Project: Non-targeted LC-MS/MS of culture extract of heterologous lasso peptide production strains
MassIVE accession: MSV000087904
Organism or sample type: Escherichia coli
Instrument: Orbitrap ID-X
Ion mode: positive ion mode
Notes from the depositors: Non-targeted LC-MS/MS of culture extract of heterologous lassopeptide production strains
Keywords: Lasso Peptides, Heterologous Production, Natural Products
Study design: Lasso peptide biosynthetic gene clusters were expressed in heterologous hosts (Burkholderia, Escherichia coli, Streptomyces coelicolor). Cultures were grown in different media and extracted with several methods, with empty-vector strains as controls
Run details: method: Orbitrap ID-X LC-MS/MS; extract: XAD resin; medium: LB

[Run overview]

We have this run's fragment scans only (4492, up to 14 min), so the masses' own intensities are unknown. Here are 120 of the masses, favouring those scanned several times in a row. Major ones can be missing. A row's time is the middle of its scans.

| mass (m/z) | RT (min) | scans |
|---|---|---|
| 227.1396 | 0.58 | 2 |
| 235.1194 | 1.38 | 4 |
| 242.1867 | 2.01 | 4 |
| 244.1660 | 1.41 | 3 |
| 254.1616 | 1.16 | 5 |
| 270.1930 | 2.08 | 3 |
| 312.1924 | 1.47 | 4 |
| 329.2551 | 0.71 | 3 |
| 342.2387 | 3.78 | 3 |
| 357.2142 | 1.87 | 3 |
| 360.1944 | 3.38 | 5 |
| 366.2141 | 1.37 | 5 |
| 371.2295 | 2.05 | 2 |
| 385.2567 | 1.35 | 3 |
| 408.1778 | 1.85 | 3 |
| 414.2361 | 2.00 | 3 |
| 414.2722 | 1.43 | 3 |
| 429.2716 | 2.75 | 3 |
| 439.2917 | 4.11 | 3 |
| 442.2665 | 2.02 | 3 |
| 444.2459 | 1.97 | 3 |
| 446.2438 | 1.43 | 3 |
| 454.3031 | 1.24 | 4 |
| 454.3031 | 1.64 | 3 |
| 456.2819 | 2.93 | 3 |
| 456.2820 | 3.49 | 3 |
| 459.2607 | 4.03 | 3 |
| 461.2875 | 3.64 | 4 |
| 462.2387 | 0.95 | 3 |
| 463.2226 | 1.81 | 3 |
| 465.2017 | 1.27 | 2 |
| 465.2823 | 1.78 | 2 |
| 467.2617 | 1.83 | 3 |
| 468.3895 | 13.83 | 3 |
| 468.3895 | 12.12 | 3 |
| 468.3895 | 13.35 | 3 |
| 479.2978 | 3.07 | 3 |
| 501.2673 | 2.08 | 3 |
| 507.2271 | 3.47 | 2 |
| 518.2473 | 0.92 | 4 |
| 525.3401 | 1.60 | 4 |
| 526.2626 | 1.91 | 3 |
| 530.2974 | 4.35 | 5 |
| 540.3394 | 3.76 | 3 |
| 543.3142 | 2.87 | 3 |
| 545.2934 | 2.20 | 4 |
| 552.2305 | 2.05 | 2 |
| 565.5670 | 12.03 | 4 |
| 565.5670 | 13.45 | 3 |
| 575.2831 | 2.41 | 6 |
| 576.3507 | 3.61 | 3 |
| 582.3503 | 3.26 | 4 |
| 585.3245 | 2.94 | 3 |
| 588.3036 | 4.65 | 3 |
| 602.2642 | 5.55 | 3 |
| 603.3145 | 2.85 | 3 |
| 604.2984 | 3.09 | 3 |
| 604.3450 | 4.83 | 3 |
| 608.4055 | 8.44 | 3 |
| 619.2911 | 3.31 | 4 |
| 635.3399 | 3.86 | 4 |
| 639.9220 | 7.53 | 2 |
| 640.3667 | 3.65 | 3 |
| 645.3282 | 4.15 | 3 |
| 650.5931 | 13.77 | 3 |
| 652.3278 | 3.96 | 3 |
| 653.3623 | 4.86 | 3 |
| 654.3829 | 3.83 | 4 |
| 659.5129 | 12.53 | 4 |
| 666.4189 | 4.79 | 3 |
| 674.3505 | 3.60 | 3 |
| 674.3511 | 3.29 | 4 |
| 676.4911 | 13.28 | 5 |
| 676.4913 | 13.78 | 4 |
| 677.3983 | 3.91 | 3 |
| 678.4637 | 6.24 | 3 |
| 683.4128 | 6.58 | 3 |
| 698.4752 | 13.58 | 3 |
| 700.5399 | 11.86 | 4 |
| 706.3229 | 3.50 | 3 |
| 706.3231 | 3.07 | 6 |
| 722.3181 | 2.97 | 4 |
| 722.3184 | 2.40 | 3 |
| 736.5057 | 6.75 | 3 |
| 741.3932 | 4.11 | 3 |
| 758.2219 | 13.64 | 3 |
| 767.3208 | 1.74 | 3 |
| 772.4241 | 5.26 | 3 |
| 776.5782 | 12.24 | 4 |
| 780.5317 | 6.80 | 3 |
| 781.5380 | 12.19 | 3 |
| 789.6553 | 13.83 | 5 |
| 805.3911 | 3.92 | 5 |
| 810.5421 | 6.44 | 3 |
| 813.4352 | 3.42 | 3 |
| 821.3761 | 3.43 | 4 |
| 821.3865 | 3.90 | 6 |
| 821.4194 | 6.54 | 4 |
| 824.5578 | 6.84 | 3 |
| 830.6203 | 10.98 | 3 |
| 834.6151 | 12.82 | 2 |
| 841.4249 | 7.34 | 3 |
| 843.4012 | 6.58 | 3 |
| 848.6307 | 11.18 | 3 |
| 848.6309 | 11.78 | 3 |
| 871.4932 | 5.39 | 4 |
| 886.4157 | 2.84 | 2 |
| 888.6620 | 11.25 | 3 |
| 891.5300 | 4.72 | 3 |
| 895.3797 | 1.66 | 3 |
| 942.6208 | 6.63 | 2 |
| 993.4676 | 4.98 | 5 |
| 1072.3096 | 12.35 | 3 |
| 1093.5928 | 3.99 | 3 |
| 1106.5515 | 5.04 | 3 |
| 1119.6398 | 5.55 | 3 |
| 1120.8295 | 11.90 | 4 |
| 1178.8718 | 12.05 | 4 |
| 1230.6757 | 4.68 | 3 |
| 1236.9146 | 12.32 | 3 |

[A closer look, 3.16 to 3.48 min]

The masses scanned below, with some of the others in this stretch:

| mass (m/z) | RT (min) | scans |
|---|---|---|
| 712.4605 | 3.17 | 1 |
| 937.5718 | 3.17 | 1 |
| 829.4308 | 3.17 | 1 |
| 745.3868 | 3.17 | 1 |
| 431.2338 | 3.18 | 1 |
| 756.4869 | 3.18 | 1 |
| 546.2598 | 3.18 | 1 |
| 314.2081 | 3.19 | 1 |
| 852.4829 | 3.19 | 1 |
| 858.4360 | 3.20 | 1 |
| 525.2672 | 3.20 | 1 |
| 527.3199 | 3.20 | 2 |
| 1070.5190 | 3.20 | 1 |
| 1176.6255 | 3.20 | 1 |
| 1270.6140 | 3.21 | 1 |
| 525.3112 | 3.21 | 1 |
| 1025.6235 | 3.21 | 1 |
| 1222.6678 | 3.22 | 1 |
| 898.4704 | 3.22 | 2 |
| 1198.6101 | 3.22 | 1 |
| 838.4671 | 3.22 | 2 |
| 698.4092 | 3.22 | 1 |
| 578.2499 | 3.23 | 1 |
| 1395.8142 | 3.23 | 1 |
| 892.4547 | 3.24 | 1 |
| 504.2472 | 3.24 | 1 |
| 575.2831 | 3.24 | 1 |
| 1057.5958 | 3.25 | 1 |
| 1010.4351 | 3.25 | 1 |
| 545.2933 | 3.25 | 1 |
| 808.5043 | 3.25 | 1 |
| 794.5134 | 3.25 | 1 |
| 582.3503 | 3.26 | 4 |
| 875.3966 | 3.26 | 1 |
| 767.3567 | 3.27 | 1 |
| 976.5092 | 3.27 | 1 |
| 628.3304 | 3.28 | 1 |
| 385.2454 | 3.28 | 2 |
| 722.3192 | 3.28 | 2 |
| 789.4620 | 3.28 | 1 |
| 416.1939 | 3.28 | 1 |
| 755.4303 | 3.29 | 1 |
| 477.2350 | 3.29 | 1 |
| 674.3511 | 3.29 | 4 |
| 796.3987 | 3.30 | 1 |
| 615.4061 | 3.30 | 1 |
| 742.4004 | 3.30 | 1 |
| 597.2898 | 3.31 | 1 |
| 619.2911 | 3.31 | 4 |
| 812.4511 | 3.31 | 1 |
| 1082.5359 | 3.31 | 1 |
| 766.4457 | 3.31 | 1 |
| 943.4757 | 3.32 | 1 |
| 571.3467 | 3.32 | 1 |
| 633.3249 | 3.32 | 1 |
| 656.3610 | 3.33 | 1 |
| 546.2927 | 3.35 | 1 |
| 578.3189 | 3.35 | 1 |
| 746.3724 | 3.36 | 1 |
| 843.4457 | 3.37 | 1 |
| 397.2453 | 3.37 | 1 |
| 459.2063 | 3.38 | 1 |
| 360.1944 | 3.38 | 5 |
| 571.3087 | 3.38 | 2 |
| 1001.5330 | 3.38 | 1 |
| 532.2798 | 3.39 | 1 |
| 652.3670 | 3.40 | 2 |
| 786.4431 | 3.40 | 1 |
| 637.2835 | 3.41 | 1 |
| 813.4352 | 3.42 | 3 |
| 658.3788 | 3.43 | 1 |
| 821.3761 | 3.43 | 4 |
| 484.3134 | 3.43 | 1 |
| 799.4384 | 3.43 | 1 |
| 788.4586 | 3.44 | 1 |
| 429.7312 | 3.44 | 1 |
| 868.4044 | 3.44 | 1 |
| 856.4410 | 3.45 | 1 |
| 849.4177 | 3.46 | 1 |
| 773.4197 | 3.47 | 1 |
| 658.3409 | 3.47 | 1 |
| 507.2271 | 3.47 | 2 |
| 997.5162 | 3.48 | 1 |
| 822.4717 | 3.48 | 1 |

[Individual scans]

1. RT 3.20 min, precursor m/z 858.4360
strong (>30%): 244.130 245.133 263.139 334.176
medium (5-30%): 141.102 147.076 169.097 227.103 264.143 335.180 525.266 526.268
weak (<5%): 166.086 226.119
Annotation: Likely formula C20H28N4O6 ([2M+NH4]+, ion C40H60N9O12+). Estimated probability 0.88. Likely class: Polypeptides. This ion alone may not settle the call.
Fragment ions: 141.102 C7H13N2O+; 147.076 C5H11N2O3+; 169.097 C8H13N2O2+; 226.119 C10H16N3O3+; 227.103 C10H15N2O4+; 263.139 C14H19N2O3+

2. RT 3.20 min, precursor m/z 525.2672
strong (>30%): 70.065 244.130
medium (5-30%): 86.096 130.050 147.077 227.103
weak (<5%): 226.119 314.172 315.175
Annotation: Likely formula C23H36N6O8 ([M+H]+, ion C23H37N6O8+). Estimated probability 0.93. Likely class: Polypeptides.
Fragment ions: 70.065 C4H8N+; 86.096 C5H12N+; 130.050 C5H8NO3+; 147.077 C5H11N2O3+; 244.130 C10H18N3O4+
Possible structures for C23H36N6O8 [M+H]+ (probability): CC(C)CC(NC(=O)CNC(=O)C1CCC(=O)N1)C(=O)N1CCCC1C(=O)NC(CCC(N)=O)C(=O)O (in silico) 9%; CCC(C)C(NC(=O)CNC(=O)C1CCC(=O)N1)C(=O)N1CCCC1C(=O)NC(CCC(N)=O)C(=O)O (in silico) 4%; something else 87%

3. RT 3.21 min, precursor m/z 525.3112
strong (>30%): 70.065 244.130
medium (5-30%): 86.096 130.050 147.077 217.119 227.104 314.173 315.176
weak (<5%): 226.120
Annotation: Ion formula probably C26H45N4O5S+. Estimated probability 0.51.
Fragment ions: 70.065 C4H8N+; 86.096 C5H12N+; 130.050 C5H8NO3+; 147.077 C5H11N2O3+; 217.119 C9H17N2O4+; 227.104 C10H15N2O4+; 315.176 C18H25N3S+•

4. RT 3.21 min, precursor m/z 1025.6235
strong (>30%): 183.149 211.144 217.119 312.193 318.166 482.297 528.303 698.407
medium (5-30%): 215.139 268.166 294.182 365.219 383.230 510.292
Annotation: Ion formula probably C46H86N10NaO14+. This ion alone may not settle the call. Estimated probability 0.71.
Fragment ions: 183.149 C10H19N2O+; 211.144 C11H19N2O2+; 215.139 C10H19N2O3+

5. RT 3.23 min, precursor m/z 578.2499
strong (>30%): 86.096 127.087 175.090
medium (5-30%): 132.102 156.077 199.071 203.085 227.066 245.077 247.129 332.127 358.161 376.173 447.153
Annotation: Likely formula C23H39N5O10S ([M+H]+, ion C23H40N5O10S+). Estimated probability 0.98. Likely class: Carboxylic acids and derivatives.
Fragment ions: 86.096 C5H12N+; 127.087 C6H11N2O+; 132.102 C6H14NO2+; 156.077 C6H10N3O2+; 175.090 C7H15N2OS+; 199.071 C8H11N2O4+; 227.066 C9H11N2O5+; 245.077 C9H13N2O6+; 247.129 C10H19N2O5+; 332.127 C13H22N3O5S+; 358.161 C15H24N3O7+; 447.153 C17H27N4O8S+ (C6H13NO2 lost)
Possible structures for C23H39N5O10S [M+H]+ (probability): CCC(C)C(NC(=O)C(CC(=O)O)NC(=O)C(CCC(=O)O)NC(=O)C(CCSC)NC(=O)C(C)N)C(=O)O (in silico) 10%; something else 90%

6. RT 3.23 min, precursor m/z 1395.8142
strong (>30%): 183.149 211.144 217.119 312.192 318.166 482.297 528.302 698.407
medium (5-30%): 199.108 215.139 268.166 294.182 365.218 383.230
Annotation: Likely formula C32H55N7O10 ([2M+H]+, ion C64H111N14O20+). This ion alone may not settle the call. Estimated probability 0.74.
Fragment ions: 183.149 C10H19N2O+; 199.108 C9H15N2O3+; 211.144 C11H19N2O2+; 215.139 C10H19N2O3+; 217.119 C9H17N2O4+; 268.166 C13H22N3O3+; 294.182 C15H24N3O3+

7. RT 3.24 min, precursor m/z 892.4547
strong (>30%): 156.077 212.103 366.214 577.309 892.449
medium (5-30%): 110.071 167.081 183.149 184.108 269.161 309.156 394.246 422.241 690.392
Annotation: Small ions: 167.081 C8H11N2O2+, 156.077 C6H10N3O2+, 110.071 C5H8N3+. Often a marker: 110.071 (histidine immonium); isomers are possible.

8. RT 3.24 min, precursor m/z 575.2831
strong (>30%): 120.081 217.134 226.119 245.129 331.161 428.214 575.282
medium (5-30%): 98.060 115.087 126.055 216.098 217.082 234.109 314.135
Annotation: [M+H]+ of C27H38N6O8; probably NC(=O)CCC(NC(=O)C1CCCN1C(=O)C1CCCN1C(=O)C(N)Cc1ccccc1)C(=O)NC(CO)C(=O)O or a near isomer. Estimated probability 0.78. Likely class: Polypeptides.
Fragment ions: 98.060 C5H8NO+; 115.087 C5H11N2O+; 120.081 C8H10N+; 126.055 C6H8NO2+; 216.098 C8H14N3O4+; 217.134 C13H17N2O+; 226.119 C10H16N3O3+; 234.109 C8H16N3O5+; 245.129 C14H17N2O2+; 314.135 C13H20N3O6+; 331.161 C13H23N4O6+; 428.214 C18H30N5O7+ (C9H9NO lost); 575.282 C27H39N6O8+ (precursor)

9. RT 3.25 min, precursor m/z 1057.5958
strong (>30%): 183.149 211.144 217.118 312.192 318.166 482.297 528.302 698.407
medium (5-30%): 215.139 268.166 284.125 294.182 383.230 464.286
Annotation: Ion formula probably C46H81N12O16+. This ion alone may not settle the call. Estimated probability 0.58.
Fragment ions: 183.149 C10H19N2O+; 211.144 C11H19N2O2+; 215.139 C10H19N2O3+; 217.118 C9H17N2O4+; 268.166 C13H22N3O3+; 294.182 C15H24N3O3+

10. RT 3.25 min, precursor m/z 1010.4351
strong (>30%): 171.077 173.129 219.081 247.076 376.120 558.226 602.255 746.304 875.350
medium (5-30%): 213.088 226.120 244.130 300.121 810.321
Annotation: Small ions: 171.077 C7H11N2O3+.

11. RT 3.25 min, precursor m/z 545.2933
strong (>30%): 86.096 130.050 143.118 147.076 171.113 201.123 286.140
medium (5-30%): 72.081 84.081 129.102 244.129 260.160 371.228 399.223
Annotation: Likely formula C23H40N6O9 ([M+H]+, ion C23H41N6O9+). Estimated probability 0.98.
Fragment ions: 72.081 C4H10N+; 84.081 C5H10N+; 86.096 C5H12N+; 129.102 C6H13N2O+; 130.050 C5H8NO3+; 143.118 C7H15N2O+; 147.076 C5H11N2O3+; 171.113 C8H15N2O2+; 201.123 C9H17N2O3+; 244.129 C10H18N3O4+; 260.160 C11H22N3O4+; 286.140 C12H20N3O5+; 399.223 C18H31N4O6+ (C5H10N2O3 lost)

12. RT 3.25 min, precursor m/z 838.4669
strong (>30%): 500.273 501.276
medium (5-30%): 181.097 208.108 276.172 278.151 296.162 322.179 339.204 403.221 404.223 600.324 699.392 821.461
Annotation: Unknown.

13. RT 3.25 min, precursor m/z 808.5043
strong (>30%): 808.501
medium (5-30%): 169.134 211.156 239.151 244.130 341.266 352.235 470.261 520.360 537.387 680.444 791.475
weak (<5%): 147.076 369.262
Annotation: Precursor loses NH3 to 791.475. Small ions: 169.134 C9H17N2O+, 147.076 C5H11N2O3+.

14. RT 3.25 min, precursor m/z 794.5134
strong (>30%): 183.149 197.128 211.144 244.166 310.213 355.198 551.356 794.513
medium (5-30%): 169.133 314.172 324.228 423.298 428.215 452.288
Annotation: Small ions: 169.133 C9H17N2O+.

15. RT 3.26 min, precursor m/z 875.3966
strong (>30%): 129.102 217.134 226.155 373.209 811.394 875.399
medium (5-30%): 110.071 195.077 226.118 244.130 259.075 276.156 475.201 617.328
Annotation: Small ions: 129.102 C6H13N2O+, 110.071 C5H8N3+.

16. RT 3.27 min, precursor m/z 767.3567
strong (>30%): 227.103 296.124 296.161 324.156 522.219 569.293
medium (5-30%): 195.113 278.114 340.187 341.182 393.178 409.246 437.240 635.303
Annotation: Likely formula C33H50N8O13 ([M+H]+, ion C33H51N8O13+). Estimated probability 0.93. Likely class: Polypeptides.
Fragment ions: 195.113 C10H15N2O2+; 227.103 C10H15N2O4+; 635.303 C29H43N6O10+ (C4H8N2O3 lost)

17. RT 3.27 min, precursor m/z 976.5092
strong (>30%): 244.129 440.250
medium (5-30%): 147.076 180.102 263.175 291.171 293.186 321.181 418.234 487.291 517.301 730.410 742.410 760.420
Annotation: Small ions: 147.076 C5H11N2O3+.

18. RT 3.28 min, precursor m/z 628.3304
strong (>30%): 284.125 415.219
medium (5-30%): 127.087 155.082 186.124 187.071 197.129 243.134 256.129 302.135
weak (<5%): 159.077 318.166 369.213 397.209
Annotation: Likely formula C27H45N7O10 ([M+H]+, ion C27H46N7O10+). Estimated probability 0.98.
Fragment ions: 127.087 C6H11N2O+; 155.082 C7H11N2O2+; 186.124 C8H16N3O2+; 187.071 C7H11N2O4+; 197.129 C10H17N2O2+; 397.209 C18H29N4O6+; 415.219 C18H31N4O7+
Possible structures for C27H45N7O10 [M+H]+ (probability): CCC(C)C(NC(=O)C(CCC(=O)O)NC(=O)CNC(=O)C1CCCN1C(=O)C(NC(=O)C(N)CC(N)=O)C(C)C)C(=O)O (in silico) 8%; CC(C)CC(NC(=O)C(CCC(=O)O)NC(=O)CNC(=O)C1CCCN1C(=O)C(NC(=O)C(N)CC(N)=O)C(C)C)C(=O)O (in silico) 3%; something else 89%

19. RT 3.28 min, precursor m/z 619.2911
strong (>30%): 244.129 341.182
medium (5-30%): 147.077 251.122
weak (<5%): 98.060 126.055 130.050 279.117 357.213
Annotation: Likely formula C29H42N6O7S ([M+H]+, ion C29H43N6O7S+). Estimated probability 0.98. Likely class: Polypeptides.
Fragment ions: 130.050 C5H8NO3+; 147.077 C5H11N2O3+; 244.129 C10H18N3O4+; 251.122 C13H19N2OS+; 341.182 C15H25N4O5+; 357.213 C16H29N4O5+
Possible structures for C29H42N6O7S [M+H]+ (probability): CSCCC(N)C(=O)NC(Cc1ccccc1)C(=O)N1CCCC1C(=O)N1CCCC1C(=O)NC(CCC(N)=O)C(=O)O (in silico) 22%; something else 78%

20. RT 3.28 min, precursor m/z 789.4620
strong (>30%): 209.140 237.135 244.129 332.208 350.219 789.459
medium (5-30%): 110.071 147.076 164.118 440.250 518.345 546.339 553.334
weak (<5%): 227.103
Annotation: Small ions: 164.118 C9H14N3+, 147.076 C5H11N2O3+, 110.071 C5H8N3+. Often a marker: 110.071 (histidine immonium); isomers are possible.

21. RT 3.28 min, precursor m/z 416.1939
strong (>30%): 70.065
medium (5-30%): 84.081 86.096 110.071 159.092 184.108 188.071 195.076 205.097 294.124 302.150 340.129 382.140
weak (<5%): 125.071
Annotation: [M+H]+ of C20H25N5O5; probably NC(=O)CC(N)C(=O)N1CCCC1C(=O)NC(Cc1c[nH]c2ccccc12)C(=O)O or a near isomer. Estimated probability 0.70. Likely class: Carboxylic acids and derivatives.
Fragment ions: 70.065 C4H8N+; 84.081 C5H10N+; 86.096 C5H12N+; 110.071 C5H8N3+; 125.071 C6H9N2O+; 159.092 C10H11N2+; 184.108 C8H14N3O2+; 188.071 C11H10NO2+; 195.076 C9H11N2O3+; 205.097 C11H13N2O2+; 294.124 C17H16N3O2+ (C3H10N2O3 lost); 302.150 C16H20N3O3+ (C4H6N2O2 lost); 340.129 C18H18N3O4+ (C2H8N2O lost)

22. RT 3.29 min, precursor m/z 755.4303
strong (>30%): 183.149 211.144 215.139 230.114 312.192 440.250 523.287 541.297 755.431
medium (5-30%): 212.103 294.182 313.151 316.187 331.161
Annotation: Tentative formulas, best first: C33H63N4O15+ 0.09.

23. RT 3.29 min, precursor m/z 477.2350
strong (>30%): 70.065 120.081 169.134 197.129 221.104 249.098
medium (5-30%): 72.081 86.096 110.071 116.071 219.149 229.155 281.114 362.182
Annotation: Likely formula C23H32N4O7 ([M+H]+, ion C23H33N4O7+). Estimated probability 0.99. Likely class: Polypeptides.
Fragment ions: 70.065 C4H8N+; 72.081 C4H10N+; 86.096 C5H12N+; 110.071 C5H8N3+; 116.071 C5H10NO2+; 120.081 C8H10N+; 169.134 C9H17N2O+; 197.129 C10H17N2O2+; 219.149 C13H19N2O+; 221.104 C10H13N4O2+; 229.155 C11H21N2O3+; 249.098 C11H13N4O3+; 281.114 C13H17N2O5+ (C10H16N2O2 lost); 362.182 C19H26N2O5+•

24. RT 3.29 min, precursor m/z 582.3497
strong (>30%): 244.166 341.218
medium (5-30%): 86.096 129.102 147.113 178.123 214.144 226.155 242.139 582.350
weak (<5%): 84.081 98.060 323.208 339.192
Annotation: Likely formula C28H47N5O8 ([M+H]+, ion C28H48N5O8+). Estimated probability 0.96. Likely class: Polypeptides.
Fragment ions: 84.081 C5H10N+; 86.096 C5H12N+; 129.102 C6H13N2O+; 147.113 C6H15N2O2+; 178.123 C11H16NO+; 214.144 C11H20NO3+; 226.155 C11H20N3O2+; 242.139 C12H20NO4+; 244.166 C11H22N3O3+; 323.208 C16H27N4O3+; 339.192 C17H27N2O5+; 341.218 C16H29N4O4+; 582.350 C28H48N5O8+ (precursor)

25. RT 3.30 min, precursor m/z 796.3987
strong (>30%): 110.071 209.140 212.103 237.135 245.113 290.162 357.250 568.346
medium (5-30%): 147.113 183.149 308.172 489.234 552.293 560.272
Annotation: Small ions: 147.113 C6H15N2O2+, 110.071 C5H8N3+. Often a marker: 110.071 (histidine immonium); isomers are possible.

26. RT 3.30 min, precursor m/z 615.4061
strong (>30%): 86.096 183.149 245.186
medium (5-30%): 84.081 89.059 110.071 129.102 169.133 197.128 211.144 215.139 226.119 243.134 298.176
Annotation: Small ions: 169.133 C9H17N2O+, 129.102 C6H13N2O+, 110.071 C5H8N3+, 89.059 C4H9O2+, 86.096 C5H12N+, 84.081 C5H10N+. Often a marker: 86.096 (leucine or isoleucine immonium), 84.081 (lysine or pipecolate immonium); isomers are possible.

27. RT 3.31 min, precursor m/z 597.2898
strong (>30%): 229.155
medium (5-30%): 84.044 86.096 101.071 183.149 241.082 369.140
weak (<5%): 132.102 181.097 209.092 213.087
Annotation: Likely formula C26H40N6O10 ([M+H]+, ion C26H41N6O10+). Estimated probability 0.96.
Fragment ions: 84.044 C4H6NO+; 86.096 C5H12N+; 101.071 C4H9N2O+; 132.102 C6H14NO2+; 183.149 C10H19N2O+; 229.155 C11H21N2O3+; 241.082 C10H13N2O5+; 369.140 C15H21N4O7+
Possible structures for C26H40N6O10 [M+H]+ (probability): CCC(C)C(NC(=O)C1CCCN1C(=O)C(CCC(N)=O)NC(=O)C(CCC(=O)O)NC(=O)C1CCC(=O)N1)C(=O)O (in silico) 11%; CC(C)CC(NC(=O)C1CCCN1C(=O)C(CCC(N)=O)NC(=O)C(CCC(=O)O)NC(=O)C1CCC(=O)N1)C(=O)O (in silico) 3%; something else 86%

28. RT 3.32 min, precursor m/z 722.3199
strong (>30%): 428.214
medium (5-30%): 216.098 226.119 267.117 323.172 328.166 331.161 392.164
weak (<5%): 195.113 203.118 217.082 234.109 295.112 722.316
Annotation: Ion formula probably C32H48N7O10S+. Estimated probability 0.67.
Fragment ions: 203.118 C12H15N2O+; 226.119 C10H16N3O3+; 323.172 C15H23N4O4+; 331.161 C13H23N4O6+; 428.214 C18H30N5O7+; 722.316 C32H48N7O10S+ (precursor)
Possible structures for C32H47N7O10S [M+H]+ (probability): CS(=O)CCC(N)C(=O)NC(Cc1ccccc1)C(=O)N1CCCC1C(=O)N1CCCC1C(=O)NC(CCC(N)=O)C(=O)NC(CO)C(=O)O (in silico) 10%; something else 90%

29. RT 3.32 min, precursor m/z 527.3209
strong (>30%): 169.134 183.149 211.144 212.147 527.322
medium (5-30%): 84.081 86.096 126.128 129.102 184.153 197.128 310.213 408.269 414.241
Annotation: Small ions: 169.134 C9H17N2O+, 129.102 C6H13N2O+, 126.128 C8H16N+, 86.096 C5H12N+, 84.081 C5H10N+. Often a marker: 86.096 (leucine or isoleucine immonium); isomers are possible.

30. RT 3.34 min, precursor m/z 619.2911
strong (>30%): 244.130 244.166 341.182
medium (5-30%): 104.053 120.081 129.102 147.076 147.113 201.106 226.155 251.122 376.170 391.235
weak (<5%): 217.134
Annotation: Likely formula C29H42N6O7S ([M+H]+, ion C29H43N6O7S+). Estimated probability 0.98. Likely class: Polypeptides.
Fragment ions: 104.053 C4H10NS+; 120.081 C8H10N+; 129.102 C6H13N2O+; 147.076 C5H11N2O3+; 147.113 C6H15N2O2+; 201.106 C9H17N2OS+; 217.134 C13H17N2O+; 226.155 C11H20N3O2+; 244.130 C10H18N3O4+; 244.166 C11H22N3O3+; 251.122 C13H19N2OS+; 341.182 C15H25N4O5+
Possible structures for C29H42N6O7S [M+H]+ (probability): CSCCC(N)C(=O)NC(Cc1ccccc1)C(=O)N1CCCC1C(=O)N1CCCC1C(=O)NC(CCC(N)=O)C(=O)O (in silico) 21%; something else 79%

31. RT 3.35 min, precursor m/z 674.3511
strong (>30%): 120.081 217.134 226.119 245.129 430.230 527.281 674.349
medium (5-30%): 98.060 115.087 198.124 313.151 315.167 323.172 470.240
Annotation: [M+H]+ of C32H47N7O9; probably CC(C)C(NC(=O)C(CO)NC(=O)C(CCC(N)=O)NC(=O)C1CCCN1C(=O)C1CCCN1C(=O)C(N)Cc1ccccc1)C(=O)O or a near isomer. Estimated probability 0.75. Likely class: Polypeptides.
Fragment ions: 98.060 C5H8NO+; 115.087 C5H11N2O+; 120.081 C8H10N+; 198.124 C9H16N3O2+; 217.134 C13H17N2O+; 226.119 C10H16N3O3+; 245.129 C14H17N2O2+; 313.151 C13H21N4O5+; 315.167 C13H23N4O5+; 323.172 C15H23N4O4+; 430.230 C18H32N5O7+; 527.281 C23H39N6O8+ (C9H9NO lost); 674.349 C32H48N7O9+ (precursor)

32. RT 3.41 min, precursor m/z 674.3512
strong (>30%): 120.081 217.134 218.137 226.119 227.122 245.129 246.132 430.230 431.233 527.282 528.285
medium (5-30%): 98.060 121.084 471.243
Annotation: [M+H]+ of C32H47N7O9; probably CC(C)C(NC(=O)C(CO)NC(=O)C(CCC(N)=O)NC(=O)C1CCCN1C(=O)C1CCCN1C(=O)C(N)Cc1ccccc1)C(=O)O or a near isomer. Estimated probability 0.75. Likely class: Polypeptides.
Fragment ions: 98.060 C5H8NO+; 120.081 C8H10N+; 217.134 C13H17N2O+; 226.119 C10H16N3O3+; 245.129 C14H17N2O2+; 430.230 C18H32N5O7+; 431.233 C27H31N2O3+; 527.282 C23H39N6O8+ (C9H9NO lost)

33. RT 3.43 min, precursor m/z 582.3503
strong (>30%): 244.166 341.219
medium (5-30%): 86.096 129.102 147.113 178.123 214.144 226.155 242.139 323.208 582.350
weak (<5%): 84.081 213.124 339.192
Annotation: Likely formula C28H47N5O8 ([M+H]+, ion C28H48N5O8+). Estimated probability 0.96. Likely class: Polypeptides.
Fragment ions: 84.081 C5H10N+; 86.096 C5H12N+; 129.102 C6H13N2O+; 147.113 C6H15N2O2+; 178.123 C11H16NO+; 213.124 C10H17N2O3+; 214.144 C11H20NO3+; 226.155 C11H20N3O2+; 244.166 C11H22N3O3+; 323.208 C16H27N4O3+; 339.192 C17H27N2O5+; 341.219 C16H29N4O4+; 582.350 C28H48N5O8+ (precursor)

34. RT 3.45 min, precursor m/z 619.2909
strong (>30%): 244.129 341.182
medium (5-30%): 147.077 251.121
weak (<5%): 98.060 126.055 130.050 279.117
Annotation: Likely formula C29H42N6O7S ([M+H]+, ion C29H43N6O7S+). Estimated probability 0.98. Likely class: Polypeptides.
Fragment ions: 147.077 C5H11N2O3+; 244.129 C10H18N3O4+; 251.121 C13H19N2OS+; 341.182 C15H25N4O5+
Possible structures for C29H42N6O7S [M+H]+ (probability): CSCCC(N)C(=O)NC(Cc1ccccc1)C(=O)N1CCCC1C(=O)N1CCCC1C(=O)NC(CCC(N)=O)C(=O)O (in silico) 22%; something else 78%

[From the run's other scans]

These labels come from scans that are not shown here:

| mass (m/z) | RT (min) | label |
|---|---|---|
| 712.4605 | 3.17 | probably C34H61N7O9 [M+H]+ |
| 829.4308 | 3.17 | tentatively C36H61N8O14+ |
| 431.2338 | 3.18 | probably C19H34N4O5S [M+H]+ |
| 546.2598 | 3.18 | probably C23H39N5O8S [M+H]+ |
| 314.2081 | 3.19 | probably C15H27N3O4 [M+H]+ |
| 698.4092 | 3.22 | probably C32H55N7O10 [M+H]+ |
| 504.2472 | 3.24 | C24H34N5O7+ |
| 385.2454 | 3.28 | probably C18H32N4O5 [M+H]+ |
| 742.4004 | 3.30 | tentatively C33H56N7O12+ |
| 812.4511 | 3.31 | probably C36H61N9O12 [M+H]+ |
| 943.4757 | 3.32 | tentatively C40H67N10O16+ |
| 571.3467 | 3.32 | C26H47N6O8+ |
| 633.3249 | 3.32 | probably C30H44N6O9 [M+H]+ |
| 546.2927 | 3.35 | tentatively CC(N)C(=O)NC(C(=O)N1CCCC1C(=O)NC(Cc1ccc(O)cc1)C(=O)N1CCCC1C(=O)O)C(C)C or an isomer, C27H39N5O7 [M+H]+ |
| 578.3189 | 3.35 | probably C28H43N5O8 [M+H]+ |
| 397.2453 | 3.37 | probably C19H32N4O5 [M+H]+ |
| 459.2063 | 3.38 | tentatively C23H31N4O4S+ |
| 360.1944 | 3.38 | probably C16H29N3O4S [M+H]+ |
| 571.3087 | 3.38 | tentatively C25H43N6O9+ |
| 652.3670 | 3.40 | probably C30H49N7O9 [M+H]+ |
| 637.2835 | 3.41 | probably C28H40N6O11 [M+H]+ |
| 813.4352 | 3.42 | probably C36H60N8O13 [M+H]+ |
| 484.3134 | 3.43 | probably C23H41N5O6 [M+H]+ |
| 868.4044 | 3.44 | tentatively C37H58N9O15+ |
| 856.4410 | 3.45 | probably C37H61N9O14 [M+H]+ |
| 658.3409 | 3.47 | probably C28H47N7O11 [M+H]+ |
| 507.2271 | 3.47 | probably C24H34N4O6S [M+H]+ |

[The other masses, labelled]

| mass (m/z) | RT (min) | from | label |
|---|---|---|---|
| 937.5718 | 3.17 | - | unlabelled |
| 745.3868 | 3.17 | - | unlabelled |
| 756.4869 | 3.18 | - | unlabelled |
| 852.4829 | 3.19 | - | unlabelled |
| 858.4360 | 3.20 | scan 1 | probably C20H28N4O6 [2M+NH4]+ |
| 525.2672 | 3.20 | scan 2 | probably C23H36N6O8 [M+H]+ |
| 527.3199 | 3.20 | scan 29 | unlabelled |
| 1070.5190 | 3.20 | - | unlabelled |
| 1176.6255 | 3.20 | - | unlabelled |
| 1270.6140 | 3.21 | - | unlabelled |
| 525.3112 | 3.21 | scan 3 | tentatively C26H45N4O5S+ |
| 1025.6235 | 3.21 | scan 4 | tentatively C46H86N10NaO14+ |
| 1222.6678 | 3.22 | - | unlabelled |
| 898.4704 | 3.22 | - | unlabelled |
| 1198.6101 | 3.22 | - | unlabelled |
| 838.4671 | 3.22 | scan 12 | unlabelled |
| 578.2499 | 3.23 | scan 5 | probably C23H39N5O10S [M+H]+ |
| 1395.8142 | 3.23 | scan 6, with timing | probably [2M+H]+ of the molecule that gives 698.4092 (C32H55N7O10) |
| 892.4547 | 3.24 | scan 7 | unlabelled |
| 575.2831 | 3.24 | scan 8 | likely NC(=O)CCC(NC(=O)C1CCCN1C(=O)C1CCCN1C(=O)C(N)Cc1ccccc1)C(=O)NC(CO)C(=O)O or an isomer, C27H38N6O8 [M+H]+ |
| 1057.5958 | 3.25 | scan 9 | tentatively C46H81N12O16+ |
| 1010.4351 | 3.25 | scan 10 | unlabelled |
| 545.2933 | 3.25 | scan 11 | probably C23H40N6O9 [M+H]+ |
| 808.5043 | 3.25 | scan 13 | unlabelled |
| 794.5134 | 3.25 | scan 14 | unlabelled |
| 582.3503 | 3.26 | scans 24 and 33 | probably C28H47N5O8 [M+H]+ |
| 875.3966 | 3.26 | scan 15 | unlabelled |
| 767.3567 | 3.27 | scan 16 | probably C33H50N8O13 [M+H]+ |
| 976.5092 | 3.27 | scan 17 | unlabelled |
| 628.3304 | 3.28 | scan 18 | probably C27H45N7O10 [M+H]+ |
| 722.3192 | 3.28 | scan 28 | tentatively C32H48N7O10S+ |
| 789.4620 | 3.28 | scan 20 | unlabelled |
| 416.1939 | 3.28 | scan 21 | likely NC(=O)CC(N)C(=O)N1CCCC1C(=O)NC(Cc1c[nH]c2ccccc12)C(=O)O or an isomer, C20H25N5O5 [M+H]+ |
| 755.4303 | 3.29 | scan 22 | unlabelled |
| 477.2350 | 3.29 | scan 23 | probably C23H32N4O7 [M+H]+ |
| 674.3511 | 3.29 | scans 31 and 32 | likely CC(C)C(NC(=O)C(CO)NC(=O)C(CCC(N)=O)NC(=O)C1CCCN1C(=O)C1CCCN1C(=O)C(N)Cc1ccccc1)C(=O)O or an isomer, C32H47N7O9 [M+H]+ |
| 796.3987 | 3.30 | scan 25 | unlabelled |
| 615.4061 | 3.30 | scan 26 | unlabelled |
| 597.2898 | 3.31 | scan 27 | probably C26H40N6O10 [M+H]+ |
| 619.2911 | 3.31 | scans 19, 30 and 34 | probably C29H42N6O7S [M+H]+ |
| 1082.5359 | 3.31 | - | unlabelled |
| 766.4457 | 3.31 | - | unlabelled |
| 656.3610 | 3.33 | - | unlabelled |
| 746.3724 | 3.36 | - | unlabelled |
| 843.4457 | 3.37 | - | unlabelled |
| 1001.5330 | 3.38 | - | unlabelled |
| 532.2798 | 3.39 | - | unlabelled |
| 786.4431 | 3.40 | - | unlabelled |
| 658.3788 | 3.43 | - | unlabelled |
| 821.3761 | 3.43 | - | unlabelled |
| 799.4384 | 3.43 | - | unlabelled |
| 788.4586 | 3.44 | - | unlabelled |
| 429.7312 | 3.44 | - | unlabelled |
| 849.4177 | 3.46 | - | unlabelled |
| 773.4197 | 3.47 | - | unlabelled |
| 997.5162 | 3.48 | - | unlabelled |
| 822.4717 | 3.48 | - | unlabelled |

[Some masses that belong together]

- At 3.22 min, 2 masses probably come from one molecule, C32H55N7O10: 698.4092 [M+H]+ and 1395.8142 [2M+H]+.